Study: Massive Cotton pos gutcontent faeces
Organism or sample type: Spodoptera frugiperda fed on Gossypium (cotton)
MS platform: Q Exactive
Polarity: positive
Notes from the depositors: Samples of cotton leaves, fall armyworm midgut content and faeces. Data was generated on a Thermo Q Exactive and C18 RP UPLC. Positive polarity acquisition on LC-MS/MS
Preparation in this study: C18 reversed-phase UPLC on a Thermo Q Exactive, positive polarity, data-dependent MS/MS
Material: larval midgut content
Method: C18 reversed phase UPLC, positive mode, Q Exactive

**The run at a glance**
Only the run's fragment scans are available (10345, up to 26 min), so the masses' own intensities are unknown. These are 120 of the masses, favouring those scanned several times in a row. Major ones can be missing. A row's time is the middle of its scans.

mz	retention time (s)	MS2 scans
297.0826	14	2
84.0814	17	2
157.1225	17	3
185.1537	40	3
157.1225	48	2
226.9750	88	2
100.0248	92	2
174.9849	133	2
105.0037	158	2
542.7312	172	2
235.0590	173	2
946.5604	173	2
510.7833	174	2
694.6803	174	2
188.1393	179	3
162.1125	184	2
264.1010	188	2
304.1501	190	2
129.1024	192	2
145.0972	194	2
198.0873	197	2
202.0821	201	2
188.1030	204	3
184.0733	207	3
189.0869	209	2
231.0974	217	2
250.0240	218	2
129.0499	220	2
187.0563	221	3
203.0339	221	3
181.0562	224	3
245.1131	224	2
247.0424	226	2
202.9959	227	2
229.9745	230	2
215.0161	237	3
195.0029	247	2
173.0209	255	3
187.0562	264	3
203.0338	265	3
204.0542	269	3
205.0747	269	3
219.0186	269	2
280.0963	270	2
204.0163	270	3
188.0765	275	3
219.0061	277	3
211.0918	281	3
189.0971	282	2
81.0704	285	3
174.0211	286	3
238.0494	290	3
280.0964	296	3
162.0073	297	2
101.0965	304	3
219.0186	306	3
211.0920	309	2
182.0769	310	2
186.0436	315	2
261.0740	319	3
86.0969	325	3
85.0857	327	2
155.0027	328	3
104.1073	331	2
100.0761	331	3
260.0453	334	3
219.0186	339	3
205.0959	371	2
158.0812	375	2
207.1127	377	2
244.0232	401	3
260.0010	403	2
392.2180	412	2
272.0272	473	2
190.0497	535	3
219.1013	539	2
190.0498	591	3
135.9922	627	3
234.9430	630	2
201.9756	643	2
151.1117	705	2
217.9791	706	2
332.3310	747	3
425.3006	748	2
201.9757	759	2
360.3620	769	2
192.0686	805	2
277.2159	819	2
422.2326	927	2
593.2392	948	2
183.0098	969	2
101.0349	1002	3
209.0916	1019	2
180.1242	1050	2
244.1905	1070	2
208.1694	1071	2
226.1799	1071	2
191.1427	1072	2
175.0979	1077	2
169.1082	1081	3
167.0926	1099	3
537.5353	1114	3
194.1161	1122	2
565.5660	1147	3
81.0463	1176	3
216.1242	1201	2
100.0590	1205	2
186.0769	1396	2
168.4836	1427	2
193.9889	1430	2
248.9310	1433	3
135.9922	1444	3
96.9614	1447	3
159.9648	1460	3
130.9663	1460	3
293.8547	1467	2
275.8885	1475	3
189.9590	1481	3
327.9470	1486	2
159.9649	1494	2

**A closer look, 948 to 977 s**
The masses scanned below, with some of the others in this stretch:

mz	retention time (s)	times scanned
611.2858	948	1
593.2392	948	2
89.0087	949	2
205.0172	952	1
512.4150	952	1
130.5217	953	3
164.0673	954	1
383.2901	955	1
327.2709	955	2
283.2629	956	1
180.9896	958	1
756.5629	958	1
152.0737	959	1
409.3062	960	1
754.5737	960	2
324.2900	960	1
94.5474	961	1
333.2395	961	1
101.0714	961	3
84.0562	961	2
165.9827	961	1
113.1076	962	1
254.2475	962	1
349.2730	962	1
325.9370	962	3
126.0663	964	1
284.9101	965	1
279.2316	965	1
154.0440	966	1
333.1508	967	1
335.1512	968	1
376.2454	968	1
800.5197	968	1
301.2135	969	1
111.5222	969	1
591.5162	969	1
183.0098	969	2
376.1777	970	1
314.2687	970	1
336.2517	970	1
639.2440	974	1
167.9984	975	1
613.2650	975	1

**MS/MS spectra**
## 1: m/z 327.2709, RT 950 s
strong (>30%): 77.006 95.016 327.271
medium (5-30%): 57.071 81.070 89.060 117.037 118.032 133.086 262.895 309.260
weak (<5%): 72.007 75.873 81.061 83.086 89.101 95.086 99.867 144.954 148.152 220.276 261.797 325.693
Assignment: By mass alone: 89.060 C4H9O2+, 81.070 C6H9+, 57.071 C4H9+. No confident formula. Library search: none.

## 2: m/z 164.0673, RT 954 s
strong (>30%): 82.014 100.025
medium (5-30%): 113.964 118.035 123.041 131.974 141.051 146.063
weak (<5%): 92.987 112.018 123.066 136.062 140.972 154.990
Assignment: Likely magnesium adduct ion: MgC6H10N3O+. (p = 0.56)

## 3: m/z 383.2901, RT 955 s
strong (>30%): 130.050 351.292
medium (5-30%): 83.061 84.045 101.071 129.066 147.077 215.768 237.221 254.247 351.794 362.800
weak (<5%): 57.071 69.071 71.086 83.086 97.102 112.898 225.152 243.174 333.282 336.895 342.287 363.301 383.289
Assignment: C21H39N2O4+; most likely C21H38N2O4 as [M+H]+. No structure assigned. (p = 0.86).
Assigned peaks: 83.061 C4H7N2+; 84.045 C4H6NO+; 101.071 C4H9N2O+; 129.066 C5H9N2O2+; 130.050 C5H8NO3+; 147.077 C5H11N2O3+; 237.221 C16H29O+; 383.289 precursor

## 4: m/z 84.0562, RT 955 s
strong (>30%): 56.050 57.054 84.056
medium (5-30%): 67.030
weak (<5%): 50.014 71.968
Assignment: C3H6N3+; most likely C3H5N3 as [M+H]+. No structure assigned.

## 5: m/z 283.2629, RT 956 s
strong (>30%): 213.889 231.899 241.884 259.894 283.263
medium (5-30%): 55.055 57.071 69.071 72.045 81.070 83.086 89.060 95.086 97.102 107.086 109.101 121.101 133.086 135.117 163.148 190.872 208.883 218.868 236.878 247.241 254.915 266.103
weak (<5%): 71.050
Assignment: Ion formula probably C18H35O2+.

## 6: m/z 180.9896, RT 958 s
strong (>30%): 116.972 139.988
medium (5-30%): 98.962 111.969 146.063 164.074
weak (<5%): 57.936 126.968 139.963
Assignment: Reads as inorganic or metal-containing ion. (p = 0.80)

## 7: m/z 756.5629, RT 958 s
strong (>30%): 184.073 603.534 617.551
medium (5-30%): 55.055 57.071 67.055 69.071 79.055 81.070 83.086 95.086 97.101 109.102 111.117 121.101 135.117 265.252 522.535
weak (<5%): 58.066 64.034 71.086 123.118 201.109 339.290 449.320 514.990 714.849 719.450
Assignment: By mass alone: 135.117 C10H15+, 121.101 C9H13+, 111.117 C8H15+, 109.102 C8H13+, 97.101 C7H13+, 95.086 C7H11+, 83.086 C6H11+, 81.070 C6H9+, 79.055 C6H7+, 69.071 C5H9+, 67.055 C5H7+, 57.071 C4H9+, 55.055 C4H7+. No confident formula. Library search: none.

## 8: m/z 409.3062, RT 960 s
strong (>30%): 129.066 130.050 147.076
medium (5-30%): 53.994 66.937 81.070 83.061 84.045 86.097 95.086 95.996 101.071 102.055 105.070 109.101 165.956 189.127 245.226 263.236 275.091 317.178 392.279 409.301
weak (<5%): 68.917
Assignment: Tentatively the lipid FA 18:2 amide of glutamine (C23H40N2O4, [M+H]+). (p = 0.53).
Assigned peaks: 81.070 C6H9+; 83.061 C4H7N2+; 84.045 C4H6NO+; 86.097 C5H12N+; 95.086 C7H11+; 101.071 C4H9N2O+; 102.055 C4H8NO2+; 105.070 C8H9+; 109.101 C8H13+; 129.066 C5H9N2O2+; 130.050 C5H8NO3+; 147.076 C5H11N2O3+; 245.226 C18H29+

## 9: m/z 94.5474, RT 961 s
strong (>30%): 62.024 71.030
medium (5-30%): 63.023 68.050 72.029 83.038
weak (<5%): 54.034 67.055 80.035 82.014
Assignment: No confident formula. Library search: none.

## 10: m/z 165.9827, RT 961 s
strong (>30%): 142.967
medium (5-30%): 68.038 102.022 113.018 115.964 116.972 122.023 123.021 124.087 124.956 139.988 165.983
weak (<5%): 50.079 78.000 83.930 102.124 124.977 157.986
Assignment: Reads as inorganic or metal-containing ion. (p = 0.80)

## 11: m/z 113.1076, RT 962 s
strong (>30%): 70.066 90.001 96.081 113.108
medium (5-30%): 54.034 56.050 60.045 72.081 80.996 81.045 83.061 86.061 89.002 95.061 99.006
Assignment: C6H13N2+; most likely C6H12N2 as [M+H]+. No structure assigned.

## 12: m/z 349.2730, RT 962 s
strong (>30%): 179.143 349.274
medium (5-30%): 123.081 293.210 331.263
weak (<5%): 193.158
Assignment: [M+H]+ of C22H36O3; a weak lead is 12,15-Epoxy-13,14-dimethyleicosa-10,12,14-trienoic acid, CCCCCc1oc(C=CCCCCCCCCC(=O)O)c(C)c1C or something close to it. (p = 0.50).
Assigned peaks: 123.081 C8H11O+; 179.143 C12H19O+; 349.274 precursor
Candidates for C22H36O3 [M+H]+, with the chance of each: 12,15-Epoxy-13,14-dimethyleicosa-10,12,14-trienoic acid, CCCCCc1oc(C=CCCCCCCCCC(=O)O)c(C)c1C (36%); something else (64%)

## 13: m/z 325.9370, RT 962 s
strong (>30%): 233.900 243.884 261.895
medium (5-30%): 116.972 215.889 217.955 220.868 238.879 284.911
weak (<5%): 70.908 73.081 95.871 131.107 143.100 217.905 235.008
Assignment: Reads as inorganic or metal-containing ion. (p = 0.80)

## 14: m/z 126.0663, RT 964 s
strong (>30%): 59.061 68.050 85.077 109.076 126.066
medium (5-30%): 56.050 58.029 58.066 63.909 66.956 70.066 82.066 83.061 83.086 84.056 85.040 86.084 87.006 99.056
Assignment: C5H8N3O+; most likely C5H7N3O as [M+H]+. No structure assigned. (p = 0.76).
Assigned peaks: 56.050 C3H6N+ (loss of C2H2N2O); 58.029 C2H4NO+ (loss of C3H4N2); 58.066 C3H8N+ (loss of C2N2O); 59.061 C2H7N2+ (loss of C3HNO); 68.050 C4H6N+ (loss of CH2N2O); 70.066 C4H8N+ (loss of CN2O); 83.061 C4H7N2+ (loss of HNCO); 84.056 C3H6N3+ (loss of C2H2O); 85.040 C3H5N2O+ (loss of C2H3N); 99.056 C4H7N2O+ (loss of HCN); 126.066 precursor

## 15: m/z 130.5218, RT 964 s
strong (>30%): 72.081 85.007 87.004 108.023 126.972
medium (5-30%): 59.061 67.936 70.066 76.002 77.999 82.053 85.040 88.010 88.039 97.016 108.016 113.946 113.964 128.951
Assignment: No confident formula. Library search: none.

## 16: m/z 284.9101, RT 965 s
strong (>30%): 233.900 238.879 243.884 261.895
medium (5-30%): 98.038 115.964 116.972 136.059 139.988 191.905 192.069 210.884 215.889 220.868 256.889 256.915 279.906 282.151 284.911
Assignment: Reads as inorganic or metal-containing ion. (p = 0.80)

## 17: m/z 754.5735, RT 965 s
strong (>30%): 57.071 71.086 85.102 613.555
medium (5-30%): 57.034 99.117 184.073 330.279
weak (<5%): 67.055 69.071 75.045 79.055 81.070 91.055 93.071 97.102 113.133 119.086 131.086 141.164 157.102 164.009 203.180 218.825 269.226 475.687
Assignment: Ion formula probably C43H81NO7P+. (p = 0.86).
Assigned peaks: 57.034 C3H5O+; 57.071 C4H9+; 71.086 C5H11+; 75.045 C3H7O2+; 85.102 C6H13+; 99.117 C7H15+; 269.226 C20H29+; 330.279 C22H36NO+; 613.555 C41H73O3+

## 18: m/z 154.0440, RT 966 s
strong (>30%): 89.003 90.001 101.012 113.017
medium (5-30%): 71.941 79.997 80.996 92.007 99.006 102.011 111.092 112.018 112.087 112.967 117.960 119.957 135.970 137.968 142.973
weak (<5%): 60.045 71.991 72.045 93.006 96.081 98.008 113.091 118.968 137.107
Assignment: No confident formula. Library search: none.

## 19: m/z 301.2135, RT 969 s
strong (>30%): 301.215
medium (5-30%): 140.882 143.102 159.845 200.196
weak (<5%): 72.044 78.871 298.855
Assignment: The ion is C18H30NaO2+. Another ion of the same compound would help confirm this.

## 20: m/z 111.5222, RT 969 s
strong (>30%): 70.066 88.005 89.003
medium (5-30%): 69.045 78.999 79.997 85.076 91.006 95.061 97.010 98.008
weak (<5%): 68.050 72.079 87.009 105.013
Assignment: No confident formula. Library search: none.

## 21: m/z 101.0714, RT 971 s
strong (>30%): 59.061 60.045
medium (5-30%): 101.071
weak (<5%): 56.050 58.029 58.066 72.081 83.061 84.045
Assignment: Ion formula probably C4H9N2O+. (p = 0.88).
Assigned peaks: 59.061 C2H7N2+ (loss of C2H2O); 60.045 C2H6NO+ (loss of C2H3N); 83.061 C4H7N2+ (loss of H2O); 101.071 precursor

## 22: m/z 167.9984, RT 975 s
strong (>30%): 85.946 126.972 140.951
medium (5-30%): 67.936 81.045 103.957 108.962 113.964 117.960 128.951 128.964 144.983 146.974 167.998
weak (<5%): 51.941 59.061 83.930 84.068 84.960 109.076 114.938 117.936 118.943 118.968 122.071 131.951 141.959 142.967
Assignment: Reads as inorganic or metal-containing ion. (p = 0.80)

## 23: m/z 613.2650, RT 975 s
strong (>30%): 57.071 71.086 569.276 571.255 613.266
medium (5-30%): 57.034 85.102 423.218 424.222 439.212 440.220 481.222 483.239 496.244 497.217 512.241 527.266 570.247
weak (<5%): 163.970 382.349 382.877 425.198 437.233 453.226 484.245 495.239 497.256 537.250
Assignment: Mass differences fit C2H2O to 571.255, CO2 to 569.276, C3H2O3 to 527.266. By mass alone: 85.102 C6H13+, 71.086 C5H11+, 57.071 C4H9+, 57.034 C3H5O+. No confident formula. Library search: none.

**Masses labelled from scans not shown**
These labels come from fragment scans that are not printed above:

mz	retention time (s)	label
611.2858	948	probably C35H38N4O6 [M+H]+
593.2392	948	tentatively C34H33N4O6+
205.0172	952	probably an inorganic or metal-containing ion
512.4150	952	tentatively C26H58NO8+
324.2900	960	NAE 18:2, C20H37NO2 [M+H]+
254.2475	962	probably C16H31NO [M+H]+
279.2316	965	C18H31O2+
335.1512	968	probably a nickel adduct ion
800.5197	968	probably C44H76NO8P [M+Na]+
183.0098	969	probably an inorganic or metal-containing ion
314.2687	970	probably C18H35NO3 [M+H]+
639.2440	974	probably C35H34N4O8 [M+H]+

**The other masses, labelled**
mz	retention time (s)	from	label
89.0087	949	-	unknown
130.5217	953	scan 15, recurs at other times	unknown (perhaps background, or a peak's tail)
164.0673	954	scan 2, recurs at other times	probably a magnesium adduct ion (perhaps background, or a peak's tail)
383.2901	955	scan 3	probably C21H38N2O4 [M+H]+
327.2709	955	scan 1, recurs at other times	unknown (perhaps background, or a peak's tail)
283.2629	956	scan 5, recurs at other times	tentatively C18H35O2+ (perhaps background, or a peak's tail)
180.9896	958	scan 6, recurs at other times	probably an inorganic or metal-containing ion (perhaps background, or a peak's tail)
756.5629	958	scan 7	unknown
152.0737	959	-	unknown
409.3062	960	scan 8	tentatively FA 18:2 amide of glutamine, C23H40N2O4 [M+H]+
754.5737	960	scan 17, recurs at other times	tentatively C43H81NO7P+ (perhaps background, or a peak's tail)
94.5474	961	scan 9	unknown
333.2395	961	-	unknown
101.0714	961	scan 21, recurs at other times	tentatively C4H9N2O+ (perhaps background, or a peak's tail)
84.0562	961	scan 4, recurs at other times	probably C3H5N3 [M+H]+ (perhaps background, or a peak's tail)
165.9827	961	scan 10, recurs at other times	probably an inorganic or metal-containing ion (perhaps background, or a peak's tail)
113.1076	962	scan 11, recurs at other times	probably C6H12N2 [M+H]+ (perhaps background, or a peak's tail)
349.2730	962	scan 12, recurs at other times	tentatively 12,15-Epoxy-13,14-dimethyleicosa-10,12,14-trienoic acid or an isomer, C22H36O3 [M+H]+ (perhaps background, or a peak's tail)
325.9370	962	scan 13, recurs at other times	probably an inorganic or metal-containing ion (perhaps background, or a peak's tail)
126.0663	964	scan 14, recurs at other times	probably C5H7N3O [M+H]+ (perhaps background, or a peak's tail)
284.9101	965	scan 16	probably an inorganic or metal-containing ion
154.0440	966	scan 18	unknown
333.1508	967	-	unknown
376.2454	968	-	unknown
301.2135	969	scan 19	probably C18H30NaO2+
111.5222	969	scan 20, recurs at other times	unknown (perhaps background, or a peak's tail)
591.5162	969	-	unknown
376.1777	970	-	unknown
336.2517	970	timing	probably [M+Na]+ of the molecule that gives 314.2687 (C18H35NO3)
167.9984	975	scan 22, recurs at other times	probably an inorganic or metal-containing ion (perhaps background, or a peak's tail)
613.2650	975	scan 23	unknown

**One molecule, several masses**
- At 970 s, 2 masses probably come from one molecule, C18H35NO3: 314.2687 [M+H]+ and 336.2517 [M+Na]+.